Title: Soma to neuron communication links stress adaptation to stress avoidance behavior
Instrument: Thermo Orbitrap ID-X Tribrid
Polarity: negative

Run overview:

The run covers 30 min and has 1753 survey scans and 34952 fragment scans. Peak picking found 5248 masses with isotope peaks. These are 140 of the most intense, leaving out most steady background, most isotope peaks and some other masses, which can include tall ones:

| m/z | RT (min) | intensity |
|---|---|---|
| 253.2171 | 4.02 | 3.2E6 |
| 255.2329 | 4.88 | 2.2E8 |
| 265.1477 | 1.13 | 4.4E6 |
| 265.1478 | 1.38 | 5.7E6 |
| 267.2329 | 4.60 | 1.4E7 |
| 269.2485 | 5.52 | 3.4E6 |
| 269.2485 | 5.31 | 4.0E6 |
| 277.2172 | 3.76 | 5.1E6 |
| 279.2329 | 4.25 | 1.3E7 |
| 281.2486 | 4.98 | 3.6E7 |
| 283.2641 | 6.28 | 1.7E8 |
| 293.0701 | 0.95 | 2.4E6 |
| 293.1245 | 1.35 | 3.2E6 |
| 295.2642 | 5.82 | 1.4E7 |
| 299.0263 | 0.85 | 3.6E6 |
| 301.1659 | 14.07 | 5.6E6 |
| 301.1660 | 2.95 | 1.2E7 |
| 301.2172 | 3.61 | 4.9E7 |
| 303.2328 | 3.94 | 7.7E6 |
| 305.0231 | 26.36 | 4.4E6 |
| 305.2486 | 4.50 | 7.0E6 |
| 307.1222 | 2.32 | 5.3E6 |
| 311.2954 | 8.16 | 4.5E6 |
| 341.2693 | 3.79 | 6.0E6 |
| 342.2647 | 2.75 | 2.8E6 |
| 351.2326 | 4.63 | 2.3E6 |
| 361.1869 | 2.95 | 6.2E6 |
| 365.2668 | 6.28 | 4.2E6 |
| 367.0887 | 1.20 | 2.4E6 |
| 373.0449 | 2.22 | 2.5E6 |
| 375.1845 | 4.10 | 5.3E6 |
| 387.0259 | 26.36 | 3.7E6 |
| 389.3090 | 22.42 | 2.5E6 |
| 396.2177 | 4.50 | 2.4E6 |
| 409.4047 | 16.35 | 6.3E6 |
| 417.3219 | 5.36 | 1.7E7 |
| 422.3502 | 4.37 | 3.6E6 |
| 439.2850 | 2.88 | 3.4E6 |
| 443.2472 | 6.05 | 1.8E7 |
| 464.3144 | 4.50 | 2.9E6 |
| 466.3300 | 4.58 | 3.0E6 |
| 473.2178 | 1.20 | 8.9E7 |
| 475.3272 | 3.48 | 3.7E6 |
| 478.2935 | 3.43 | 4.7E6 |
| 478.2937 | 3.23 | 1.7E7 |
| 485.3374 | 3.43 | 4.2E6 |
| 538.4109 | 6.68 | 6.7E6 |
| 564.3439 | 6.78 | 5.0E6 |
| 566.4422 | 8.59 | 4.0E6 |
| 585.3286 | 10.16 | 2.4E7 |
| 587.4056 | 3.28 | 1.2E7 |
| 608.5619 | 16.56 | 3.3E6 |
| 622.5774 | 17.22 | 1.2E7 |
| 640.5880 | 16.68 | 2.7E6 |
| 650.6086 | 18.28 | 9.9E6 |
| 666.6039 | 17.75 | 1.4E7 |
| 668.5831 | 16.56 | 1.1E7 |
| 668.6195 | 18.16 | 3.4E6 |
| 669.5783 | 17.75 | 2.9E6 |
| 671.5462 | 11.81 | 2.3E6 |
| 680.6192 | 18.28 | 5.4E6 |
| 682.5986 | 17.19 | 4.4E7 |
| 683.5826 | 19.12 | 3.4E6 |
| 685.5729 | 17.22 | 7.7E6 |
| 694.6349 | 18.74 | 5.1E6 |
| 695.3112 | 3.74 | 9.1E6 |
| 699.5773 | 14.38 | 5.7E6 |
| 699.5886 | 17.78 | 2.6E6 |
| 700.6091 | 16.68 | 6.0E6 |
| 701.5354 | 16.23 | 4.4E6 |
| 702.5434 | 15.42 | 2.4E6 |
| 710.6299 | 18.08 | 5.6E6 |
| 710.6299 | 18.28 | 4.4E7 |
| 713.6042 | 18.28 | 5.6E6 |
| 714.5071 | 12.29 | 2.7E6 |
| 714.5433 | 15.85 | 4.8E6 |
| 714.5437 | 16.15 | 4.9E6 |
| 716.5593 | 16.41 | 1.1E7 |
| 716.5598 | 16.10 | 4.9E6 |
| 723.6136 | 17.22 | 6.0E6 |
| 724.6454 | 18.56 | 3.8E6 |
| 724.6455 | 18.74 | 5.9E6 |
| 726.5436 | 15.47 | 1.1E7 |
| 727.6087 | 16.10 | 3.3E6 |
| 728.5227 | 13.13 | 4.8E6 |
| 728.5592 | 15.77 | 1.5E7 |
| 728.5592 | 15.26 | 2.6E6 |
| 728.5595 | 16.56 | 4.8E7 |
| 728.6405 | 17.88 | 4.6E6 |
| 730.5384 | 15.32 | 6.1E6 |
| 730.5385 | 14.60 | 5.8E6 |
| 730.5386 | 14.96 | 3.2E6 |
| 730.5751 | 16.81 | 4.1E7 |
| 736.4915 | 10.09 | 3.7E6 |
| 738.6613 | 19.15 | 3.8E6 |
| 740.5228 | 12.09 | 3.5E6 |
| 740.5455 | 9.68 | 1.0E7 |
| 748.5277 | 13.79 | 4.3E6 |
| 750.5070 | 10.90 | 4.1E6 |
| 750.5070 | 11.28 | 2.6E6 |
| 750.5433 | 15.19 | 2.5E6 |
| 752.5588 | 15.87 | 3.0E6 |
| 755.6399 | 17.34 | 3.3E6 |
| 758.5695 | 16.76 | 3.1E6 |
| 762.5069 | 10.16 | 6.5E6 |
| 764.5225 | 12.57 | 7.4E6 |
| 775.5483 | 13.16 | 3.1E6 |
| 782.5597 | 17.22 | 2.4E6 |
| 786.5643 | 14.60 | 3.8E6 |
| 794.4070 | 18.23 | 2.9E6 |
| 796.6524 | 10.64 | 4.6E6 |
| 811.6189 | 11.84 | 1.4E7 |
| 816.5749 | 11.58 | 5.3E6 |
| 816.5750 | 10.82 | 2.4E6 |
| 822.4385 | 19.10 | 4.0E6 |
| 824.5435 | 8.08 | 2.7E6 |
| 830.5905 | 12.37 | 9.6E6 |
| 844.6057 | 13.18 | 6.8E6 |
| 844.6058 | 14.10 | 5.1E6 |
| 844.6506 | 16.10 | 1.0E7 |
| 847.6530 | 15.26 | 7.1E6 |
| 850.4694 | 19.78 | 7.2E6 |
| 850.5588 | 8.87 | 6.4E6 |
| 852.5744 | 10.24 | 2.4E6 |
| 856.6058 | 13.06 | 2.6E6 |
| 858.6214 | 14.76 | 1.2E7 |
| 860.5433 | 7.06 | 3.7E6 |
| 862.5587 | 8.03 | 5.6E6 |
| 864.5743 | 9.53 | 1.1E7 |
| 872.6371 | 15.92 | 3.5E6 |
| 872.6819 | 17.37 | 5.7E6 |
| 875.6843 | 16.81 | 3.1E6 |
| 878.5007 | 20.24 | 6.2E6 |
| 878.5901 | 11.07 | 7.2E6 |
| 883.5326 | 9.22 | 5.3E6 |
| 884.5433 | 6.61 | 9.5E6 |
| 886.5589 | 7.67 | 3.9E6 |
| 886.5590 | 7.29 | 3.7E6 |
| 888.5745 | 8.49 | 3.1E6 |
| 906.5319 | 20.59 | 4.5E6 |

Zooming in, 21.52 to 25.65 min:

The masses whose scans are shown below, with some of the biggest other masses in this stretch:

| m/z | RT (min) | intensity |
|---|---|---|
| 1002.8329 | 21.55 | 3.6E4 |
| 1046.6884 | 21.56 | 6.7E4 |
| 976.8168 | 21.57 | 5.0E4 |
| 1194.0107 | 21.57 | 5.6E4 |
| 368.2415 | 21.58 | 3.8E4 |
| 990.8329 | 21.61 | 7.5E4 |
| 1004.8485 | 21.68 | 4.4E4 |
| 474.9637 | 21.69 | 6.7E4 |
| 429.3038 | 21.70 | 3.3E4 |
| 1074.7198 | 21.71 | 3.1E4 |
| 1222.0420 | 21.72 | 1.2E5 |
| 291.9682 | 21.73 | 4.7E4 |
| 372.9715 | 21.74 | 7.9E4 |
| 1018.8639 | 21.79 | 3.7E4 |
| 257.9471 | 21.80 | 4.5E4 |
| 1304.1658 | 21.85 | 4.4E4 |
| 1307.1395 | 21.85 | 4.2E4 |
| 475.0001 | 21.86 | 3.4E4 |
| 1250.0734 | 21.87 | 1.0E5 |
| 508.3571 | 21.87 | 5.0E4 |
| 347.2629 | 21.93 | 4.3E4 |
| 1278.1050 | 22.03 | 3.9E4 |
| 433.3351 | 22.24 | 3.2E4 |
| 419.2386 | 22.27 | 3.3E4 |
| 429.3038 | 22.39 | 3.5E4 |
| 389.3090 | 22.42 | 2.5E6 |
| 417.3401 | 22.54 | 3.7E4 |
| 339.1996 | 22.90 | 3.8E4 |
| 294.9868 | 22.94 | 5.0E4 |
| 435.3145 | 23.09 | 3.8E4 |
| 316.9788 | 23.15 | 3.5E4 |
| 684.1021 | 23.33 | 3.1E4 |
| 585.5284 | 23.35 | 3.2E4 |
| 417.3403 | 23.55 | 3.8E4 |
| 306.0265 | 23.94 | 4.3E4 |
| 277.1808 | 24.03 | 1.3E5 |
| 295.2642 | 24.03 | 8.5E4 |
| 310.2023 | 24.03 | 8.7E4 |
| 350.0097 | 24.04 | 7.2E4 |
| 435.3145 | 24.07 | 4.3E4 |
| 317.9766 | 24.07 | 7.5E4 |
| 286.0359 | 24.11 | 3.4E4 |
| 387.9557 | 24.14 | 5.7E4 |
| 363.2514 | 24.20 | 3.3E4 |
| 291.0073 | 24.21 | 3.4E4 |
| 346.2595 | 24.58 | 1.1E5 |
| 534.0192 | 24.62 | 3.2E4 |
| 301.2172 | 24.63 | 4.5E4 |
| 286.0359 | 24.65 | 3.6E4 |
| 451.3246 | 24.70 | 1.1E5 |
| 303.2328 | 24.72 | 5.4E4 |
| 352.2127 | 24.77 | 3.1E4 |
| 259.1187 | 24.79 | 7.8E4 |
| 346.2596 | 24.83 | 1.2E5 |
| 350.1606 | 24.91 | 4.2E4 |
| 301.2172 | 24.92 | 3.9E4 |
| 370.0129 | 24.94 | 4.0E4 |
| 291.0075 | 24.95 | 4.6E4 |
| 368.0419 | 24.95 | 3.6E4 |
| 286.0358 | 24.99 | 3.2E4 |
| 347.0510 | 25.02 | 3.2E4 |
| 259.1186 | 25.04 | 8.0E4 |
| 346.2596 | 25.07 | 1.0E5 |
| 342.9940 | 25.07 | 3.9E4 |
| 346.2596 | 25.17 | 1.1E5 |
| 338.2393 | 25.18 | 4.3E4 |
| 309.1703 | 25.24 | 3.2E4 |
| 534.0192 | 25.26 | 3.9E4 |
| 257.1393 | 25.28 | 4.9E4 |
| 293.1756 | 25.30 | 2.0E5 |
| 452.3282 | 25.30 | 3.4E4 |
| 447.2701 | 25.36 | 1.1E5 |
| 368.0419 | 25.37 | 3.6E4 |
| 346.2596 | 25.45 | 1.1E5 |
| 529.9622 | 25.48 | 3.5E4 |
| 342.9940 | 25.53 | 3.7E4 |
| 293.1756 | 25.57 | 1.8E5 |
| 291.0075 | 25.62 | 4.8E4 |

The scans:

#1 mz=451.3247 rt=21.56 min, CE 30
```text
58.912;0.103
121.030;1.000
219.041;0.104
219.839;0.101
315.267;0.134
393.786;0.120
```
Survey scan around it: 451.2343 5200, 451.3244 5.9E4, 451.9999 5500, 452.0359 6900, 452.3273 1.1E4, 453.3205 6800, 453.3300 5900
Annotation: Tentative formulas, best first: C27H47O3S- 0.13. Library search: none.

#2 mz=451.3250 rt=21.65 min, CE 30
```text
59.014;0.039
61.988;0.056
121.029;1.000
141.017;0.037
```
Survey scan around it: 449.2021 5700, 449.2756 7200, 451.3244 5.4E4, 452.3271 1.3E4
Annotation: Tentative formulas, best first: C27H47O3S- 0.57. If right, neutral C27H48O3S, [M-H]-. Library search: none.

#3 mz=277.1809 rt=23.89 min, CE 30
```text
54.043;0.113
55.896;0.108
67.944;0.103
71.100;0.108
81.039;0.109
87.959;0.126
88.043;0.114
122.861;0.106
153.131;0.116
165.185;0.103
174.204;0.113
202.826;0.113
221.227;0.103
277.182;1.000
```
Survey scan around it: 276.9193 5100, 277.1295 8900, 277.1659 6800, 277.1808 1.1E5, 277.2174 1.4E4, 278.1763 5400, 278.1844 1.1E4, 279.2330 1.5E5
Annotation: Tentative composition C17H25O3-. A better scan would help confirm this. Some main peaks are unassigned, so the spectrum may be mixed.

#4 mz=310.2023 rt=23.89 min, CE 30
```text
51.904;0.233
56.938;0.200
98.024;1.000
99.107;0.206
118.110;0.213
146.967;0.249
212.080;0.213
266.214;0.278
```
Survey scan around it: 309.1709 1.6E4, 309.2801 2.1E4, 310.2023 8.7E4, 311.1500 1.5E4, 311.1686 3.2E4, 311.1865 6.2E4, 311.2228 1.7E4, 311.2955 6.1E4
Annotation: Tentative composition C17H28NO4-. A better scan would help confirm this.

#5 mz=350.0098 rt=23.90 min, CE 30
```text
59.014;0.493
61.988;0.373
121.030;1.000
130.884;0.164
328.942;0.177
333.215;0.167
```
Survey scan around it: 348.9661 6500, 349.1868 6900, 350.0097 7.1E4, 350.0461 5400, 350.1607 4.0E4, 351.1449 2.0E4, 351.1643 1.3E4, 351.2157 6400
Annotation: Tentative formulas, best first: C15H10Cl2N3O3- 0.64. If C15H10Cl2N3O3-: fragments: 121.030 C7H5O2-, 59.014 C2H3O2-. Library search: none.

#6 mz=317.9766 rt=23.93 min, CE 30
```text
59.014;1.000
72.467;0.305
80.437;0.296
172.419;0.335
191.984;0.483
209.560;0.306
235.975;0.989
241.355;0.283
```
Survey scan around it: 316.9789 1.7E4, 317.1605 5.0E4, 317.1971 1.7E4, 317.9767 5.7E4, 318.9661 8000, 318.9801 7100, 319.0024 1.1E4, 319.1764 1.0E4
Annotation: Likely salt cluster ion: C6H11NO8PNaK-. A better scan would help confirm this.

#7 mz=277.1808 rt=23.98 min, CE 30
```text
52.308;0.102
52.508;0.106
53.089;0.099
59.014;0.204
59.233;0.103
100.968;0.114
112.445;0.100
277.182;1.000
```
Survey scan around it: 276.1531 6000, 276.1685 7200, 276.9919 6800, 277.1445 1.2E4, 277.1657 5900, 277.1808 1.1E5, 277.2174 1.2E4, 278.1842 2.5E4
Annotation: Composition C17H25O3-; not identified further. A better scan would help confirm this.

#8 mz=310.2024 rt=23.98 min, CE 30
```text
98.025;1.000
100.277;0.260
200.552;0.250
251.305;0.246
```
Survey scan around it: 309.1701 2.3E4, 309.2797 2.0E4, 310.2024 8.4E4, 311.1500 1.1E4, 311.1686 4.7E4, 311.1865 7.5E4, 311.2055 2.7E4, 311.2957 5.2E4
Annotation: Tentative composition C17H28NO4-. A better scan would help confirm this.
Peaks:
98.025 C4H4NO2-

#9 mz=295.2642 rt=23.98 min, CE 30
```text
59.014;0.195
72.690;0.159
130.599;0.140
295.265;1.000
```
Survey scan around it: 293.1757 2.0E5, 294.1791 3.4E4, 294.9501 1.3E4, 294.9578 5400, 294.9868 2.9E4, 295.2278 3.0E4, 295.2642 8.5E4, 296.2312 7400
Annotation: Tentative composition C19H35O2-. A better scan would help confirm this.

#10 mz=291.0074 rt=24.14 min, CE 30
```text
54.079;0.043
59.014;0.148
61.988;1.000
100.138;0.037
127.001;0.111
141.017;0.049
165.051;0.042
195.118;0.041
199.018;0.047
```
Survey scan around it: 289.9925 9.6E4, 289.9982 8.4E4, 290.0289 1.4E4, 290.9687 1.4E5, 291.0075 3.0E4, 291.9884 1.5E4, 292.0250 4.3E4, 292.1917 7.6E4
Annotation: Tentative formulas, best first: C12H7N2O5S- 0.46. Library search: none. The spectrum may be mixed.

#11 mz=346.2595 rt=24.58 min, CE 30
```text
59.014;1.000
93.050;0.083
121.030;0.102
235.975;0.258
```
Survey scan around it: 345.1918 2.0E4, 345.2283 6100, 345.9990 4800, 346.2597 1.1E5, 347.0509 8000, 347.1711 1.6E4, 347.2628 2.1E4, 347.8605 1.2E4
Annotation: Composition C18H36NO5-; not identified further.
Possible structures for C16H33NO3 [M+CH3COO]- (probability):
Lauryl diethanolamide, CCCCCCCCCCCC(=O)N(CCO)CCO 28%
N-[2-(2-hydroxyethoxy)ethyl]dodecanamide, CCCCCCCCCCCC(=O)NCCOCCO 4%
other 68%
Peaks:
59.014 C2H3O2-
121.030 C7H5O2-

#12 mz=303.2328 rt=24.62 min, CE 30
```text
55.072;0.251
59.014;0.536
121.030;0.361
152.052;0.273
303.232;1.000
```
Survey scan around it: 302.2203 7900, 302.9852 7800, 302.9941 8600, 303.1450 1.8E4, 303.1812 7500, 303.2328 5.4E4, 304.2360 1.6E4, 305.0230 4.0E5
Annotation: Composition C20H31O2-; not identified further.
Peaks:
59.014 C2H3O2-
121.030 C7H5O2- (loss of C13H26)
303.232 C20H31O2- precursor

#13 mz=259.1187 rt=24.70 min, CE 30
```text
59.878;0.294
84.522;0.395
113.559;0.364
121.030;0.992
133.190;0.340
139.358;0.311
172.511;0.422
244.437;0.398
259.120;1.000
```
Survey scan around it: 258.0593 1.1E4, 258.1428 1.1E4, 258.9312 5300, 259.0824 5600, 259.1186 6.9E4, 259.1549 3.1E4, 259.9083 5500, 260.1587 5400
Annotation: Composition C12H19O6-; not identified further. A better scan would help confirm this. Some main peaks are unassigned, so the spectrum may be mixed.

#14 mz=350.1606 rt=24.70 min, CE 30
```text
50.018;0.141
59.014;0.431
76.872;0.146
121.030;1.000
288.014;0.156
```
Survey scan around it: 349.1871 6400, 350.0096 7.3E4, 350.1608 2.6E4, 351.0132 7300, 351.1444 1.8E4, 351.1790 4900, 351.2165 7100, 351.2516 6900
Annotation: Composition C18H24NO6-; not identified further. A better scan would help confirm this. The spectrum may be mixed.
Peaks:
59.014 C2H3O2-
121.030 C7H5O2-

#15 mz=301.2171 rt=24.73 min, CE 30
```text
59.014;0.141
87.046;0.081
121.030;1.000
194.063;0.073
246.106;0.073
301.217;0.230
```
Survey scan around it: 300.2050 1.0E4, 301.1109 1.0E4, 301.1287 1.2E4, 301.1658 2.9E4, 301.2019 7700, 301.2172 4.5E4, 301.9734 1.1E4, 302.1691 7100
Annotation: Composition C20H29O2-; not identified further.
Peaks:
59.014 C2H3O2-
87.046 C4H7O2-
121.030 C7H5O2- (loss of C13H24)
301.217 C20H29O2- precursor

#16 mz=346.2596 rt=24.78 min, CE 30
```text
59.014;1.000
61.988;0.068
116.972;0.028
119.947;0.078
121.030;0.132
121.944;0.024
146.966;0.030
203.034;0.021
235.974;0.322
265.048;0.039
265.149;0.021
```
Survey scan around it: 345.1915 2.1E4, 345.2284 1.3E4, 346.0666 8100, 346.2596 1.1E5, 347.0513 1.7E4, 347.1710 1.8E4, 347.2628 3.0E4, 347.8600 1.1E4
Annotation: Composition C18H36NO5-; not identified further.
Possible structures for C16H33NO3 [M+CH3COO]- (probability):
Lauryl diethanolamide, CCCCCCCCCCCC(=O)N(CCO)CCO 28%
N-[2-(2-hydroxyethoxy)ethyl]dodecanamide, CCCCCCCCCCCC(=O)NCCOCCO 4%
other 68%
Peaks:
59.014 C2H3O2-
121.030 C7H5O2-

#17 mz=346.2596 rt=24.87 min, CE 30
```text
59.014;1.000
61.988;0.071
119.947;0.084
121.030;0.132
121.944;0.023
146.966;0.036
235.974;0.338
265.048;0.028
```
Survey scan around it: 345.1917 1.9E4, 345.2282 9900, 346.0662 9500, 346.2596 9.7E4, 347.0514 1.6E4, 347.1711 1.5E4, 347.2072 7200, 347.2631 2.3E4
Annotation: Composition C18H36NO5-; not identified further.
Possible structures for C16H33NO3 [M+CH3COO]- (probability):
Lauryl diethanolamide, CCCCCCCCCCCC(=O)N(CCO)CCO 28%
N-[2-(2-hydroxyethoxy)ethyl]dodecanamide, CCCCCCCCCCCC(=O)NCCOCCO 4%
other 68%
Peaks:
59.014 C2H3O2-
121.030 C7H5O2-

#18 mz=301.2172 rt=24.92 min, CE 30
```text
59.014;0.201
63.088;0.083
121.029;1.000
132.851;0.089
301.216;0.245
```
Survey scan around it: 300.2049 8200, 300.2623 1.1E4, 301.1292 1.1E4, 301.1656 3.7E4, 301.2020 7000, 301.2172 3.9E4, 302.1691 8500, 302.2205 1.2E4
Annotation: Composition C20H29O2-; not identified further.
Peaks:
59.014 C2H3O2-
121.029 C7H5O2- (loss of C13H24)
301.216 C20H29O2- precursor

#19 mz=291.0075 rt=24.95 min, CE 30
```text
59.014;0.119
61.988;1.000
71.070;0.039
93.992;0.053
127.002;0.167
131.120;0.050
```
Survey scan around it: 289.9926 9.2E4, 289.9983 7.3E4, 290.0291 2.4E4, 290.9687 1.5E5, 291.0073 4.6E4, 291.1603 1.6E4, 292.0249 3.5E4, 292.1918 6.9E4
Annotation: Tentative formulas, best first: C12H7N2O5S- 0.29. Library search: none. The spectrum may be mixed.

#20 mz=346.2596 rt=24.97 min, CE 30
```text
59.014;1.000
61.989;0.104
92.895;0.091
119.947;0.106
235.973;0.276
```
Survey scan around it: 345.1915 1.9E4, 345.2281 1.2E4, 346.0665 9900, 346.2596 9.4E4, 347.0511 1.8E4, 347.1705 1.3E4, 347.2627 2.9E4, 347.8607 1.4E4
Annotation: Composition C18H36NO5-; not identified further.
Peaks:
59.014 C2H3O2-

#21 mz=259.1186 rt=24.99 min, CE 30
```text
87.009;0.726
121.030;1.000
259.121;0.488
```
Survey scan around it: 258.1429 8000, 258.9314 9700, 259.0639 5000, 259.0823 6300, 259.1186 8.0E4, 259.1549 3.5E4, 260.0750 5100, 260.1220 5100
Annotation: Composition C12H19O6-; not identified further.
Peaks:
87.009 C3H3O3- (loss of C9H16O3)
121.030 C7H5O2-
259.121 C12H19O6- precursor

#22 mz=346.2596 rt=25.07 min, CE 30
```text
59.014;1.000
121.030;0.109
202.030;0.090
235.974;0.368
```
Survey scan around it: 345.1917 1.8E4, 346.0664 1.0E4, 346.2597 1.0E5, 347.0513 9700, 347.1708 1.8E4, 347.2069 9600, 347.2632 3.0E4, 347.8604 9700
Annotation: Composition C18H36NO5-; not identified further.
Possible structures for C16H33NO3 [M+CH3COO]- (probability):
Lauryl diethanolamide, CCCCCCCCCCCC(=O)N(CCO)CCO 28%
N-[2-(2-hydroxyethoxy)ethyl]dodecanamide, CCCCCCCCCCCC(=O)NCCOCCO 4%
other 68%
Peaks:
59.014 C2H3O2-
121.030 C7H5O2-

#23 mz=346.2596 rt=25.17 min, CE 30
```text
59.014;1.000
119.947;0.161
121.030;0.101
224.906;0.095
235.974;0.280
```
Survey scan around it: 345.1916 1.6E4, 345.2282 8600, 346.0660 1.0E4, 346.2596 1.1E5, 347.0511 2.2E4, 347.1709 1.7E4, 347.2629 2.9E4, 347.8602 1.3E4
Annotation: Composition C18H36NO5-; not identified further.
Possible structures for C16H33NO3 [M+CH3COO]- (probability):
Lauryl diethanolamide, CCCCCCCCCCCC(=O)N(CCO)CCO 28%
N-[2-(2-hydroxyethoxy)ethyl]dodecanamide, CCCCCCCCCCCC(=O)NCCOCCO 4%
other 68%
Peaks:
59.014 C2H3O2-
121.030 C7H5O2-

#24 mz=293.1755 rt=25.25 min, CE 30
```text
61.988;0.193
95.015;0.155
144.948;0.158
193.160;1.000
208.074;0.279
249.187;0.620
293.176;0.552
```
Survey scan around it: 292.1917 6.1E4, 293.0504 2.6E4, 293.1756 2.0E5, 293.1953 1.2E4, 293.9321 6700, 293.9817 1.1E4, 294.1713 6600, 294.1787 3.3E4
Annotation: Composition C17H25O4-; not identified further.
Peaks:
193.160 C13H21O- (loss of C4H4O3)
208.074 C11H12O4-•
249.187 C16H25O2- (loss of CO2)
293.176 C17H25O4- precursor

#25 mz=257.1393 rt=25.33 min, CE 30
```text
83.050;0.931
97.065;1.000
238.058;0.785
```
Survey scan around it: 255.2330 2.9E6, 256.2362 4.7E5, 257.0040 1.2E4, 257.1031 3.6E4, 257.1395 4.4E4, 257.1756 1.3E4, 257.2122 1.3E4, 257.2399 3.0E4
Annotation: Composition C13H21O5-; not identified further.
Peaks:
83.050 C5H7O- (loss of C8H14O4)
97.065 C6H9O- (loss of C7H12O4)

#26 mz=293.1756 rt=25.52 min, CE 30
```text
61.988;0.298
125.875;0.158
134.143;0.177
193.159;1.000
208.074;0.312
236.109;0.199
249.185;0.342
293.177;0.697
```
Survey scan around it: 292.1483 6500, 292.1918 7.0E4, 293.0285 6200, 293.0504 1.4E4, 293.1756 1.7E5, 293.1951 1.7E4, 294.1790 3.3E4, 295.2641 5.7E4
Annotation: Composition C17H25O4-; not identified further.
Peaks:
193.159 C13H21O- (loss of C4H4O3)
208.074 C11H12O4-•
249.185 C16H25O2- (loss of CO2)
293.177 C17H25O4- precursor

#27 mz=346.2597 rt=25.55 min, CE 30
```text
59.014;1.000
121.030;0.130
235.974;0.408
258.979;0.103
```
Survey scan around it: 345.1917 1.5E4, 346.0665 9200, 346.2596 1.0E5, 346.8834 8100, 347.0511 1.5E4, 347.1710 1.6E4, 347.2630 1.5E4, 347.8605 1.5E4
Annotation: Composition C18H36NO5-; not identified further.
Possible structures for C16H33NO3 [M+CH3COO]- (probability):
Lauryl diethanolamide, CCCCCCCCCCCC(=O)N(CCO)CCO 28%
N-[2-(2-hydroxyethoxy)ethyl]dodecanamide, CCCCCCCCCCCC(=O)NCCOCCO 4%
other 68%
Peaks:
59.014 C2H3O2-
121.030 C7H5O2-

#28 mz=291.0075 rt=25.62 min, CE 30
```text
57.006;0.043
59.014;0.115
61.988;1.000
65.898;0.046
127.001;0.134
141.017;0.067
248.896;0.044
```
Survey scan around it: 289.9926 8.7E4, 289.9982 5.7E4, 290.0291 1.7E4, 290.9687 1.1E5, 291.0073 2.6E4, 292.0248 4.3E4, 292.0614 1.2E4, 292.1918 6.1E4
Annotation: Tentative formulas, best first: C12H7N2O5S- 0.25. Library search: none. The spectrum may be mixed.

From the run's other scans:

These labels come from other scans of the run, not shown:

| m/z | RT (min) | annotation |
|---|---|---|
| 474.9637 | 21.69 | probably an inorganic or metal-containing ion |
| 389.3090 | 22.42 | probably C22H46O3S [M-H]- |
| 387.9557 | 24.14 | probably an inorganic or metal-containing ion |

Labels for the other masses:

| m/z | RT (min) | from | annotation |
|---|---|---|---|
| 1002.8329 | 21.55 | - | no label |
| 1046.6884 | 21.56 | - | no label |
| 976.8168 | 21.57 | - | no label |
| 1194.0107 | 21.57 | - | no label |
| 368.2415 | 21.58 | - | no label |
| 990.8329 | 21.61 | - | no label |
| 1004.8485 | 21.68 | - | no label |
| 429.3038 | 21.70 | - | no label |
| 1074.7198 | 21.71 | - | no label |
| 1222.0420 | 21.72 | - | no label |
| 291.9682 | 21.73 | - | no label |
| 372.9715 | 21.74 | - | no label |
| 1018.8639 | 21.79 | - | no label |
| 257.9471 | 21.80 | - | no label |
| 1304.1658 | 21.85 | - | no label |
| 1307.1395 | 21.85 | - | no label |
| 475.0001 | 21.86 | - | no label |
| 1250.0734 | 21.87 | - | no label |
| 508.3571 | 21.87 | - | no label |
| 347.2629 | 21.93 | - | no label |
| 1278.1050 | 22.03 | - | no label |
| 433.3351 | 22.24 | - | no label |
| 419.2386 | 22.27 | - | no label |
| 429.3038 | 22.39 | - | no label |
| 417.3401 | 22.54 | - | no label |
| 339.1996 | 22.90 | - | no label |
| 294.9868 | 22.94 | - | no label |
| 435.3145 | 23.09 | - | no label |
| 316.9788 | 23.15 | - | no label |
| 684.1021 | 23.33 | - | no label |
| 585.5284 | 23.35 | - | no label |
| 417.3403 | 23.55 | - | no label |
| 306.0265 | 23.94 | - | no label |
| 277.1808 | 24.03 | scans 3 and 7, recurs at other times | tentatively C17H25O3- (the spectrum may be mixed) (perhaps background, or a peak's tail) |
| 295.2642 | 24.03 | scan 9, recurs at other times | tentatively C19H35O2- (perhaps background, or a peak's tail) |
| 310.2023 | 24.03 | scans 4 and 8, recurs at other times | tentatively C17H28NO4- (perhaps background, or a peak's tail) |
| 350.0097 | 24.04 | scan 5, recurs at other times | no label (perhaps background, or a peak's tail) |
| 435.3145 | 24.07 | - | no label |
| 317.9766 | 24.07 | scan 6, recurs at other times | probably a salt cluster ion (perhaps background, or a peak's tail) |
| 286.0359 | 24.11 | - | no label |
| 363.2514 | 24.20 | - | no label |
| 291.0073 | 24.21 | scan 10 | no label |
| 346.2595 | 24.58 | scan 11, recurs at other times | C18H36NO5- (perhaps background, or a peak's tail) |
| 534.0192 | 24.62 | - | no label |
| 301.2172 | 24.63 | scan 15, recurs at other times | C20H29O2- (perhaps background, or a peak's tail) |
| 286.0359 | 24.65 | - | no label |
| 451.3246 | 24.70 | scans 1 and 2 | no label |
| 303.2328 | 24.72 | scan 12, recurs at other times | C20H31O2- (perhaps background, or a peak's tail) |
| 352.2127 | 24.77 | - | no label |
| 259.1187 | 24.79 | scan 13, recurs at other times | probably C12H19O6- (the spectrum may be mixed) (perhaps background, or a peak's tail) |
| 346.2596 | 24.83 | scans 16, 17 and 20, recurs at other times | C18H36NO5- (perhaps background, or a peak's tail) |
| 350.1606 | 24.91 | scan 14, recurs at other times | probably C18H24NO6- (the spectrum may be mixed) (perhaps background, or a peak's tail) |
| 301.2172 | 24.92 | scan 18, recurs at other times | C20H29O2- (perhaps background, or a peak's tail) |
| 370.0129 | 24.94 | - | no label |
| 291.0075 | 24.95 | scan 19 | no label |
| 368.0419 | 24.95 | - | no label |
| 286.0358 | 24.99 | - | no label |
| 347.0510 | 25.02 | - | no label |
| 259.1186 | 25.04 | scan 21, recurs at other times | C12H19O6- (perhaps background, or a peak's tail) |
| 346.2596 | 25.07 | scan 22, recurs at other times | C18H36NO5- (perhaps background, or a peak's tail) |
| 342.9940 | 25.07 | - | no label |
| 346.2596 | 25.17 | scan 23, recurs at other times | C18H36NO5- (perhaps background, or a peak's tail) |
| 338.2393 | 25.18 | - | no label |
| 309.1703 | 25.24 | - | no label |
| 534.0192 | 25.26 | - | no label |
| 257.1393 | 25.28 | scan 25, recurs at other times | C13H21O5- (perhaps background, or a peak's tail) |
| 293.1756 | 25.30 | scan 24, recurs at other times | C17H25O4- (perhaps background, or a peak's tail) |
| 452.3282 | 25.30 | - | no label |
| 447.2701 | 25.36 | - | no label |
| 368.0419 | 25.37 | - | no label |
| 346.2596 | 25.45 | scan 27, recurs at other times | C18H36NO5- (perhaps background, or a peak's tail) |
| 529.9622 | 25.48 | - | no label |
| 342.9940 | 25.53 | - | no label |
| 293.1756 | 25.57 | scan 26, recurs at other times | C17H25O4- (perhaps background, or a peak's tail) |
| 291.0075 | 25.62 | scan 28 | no label |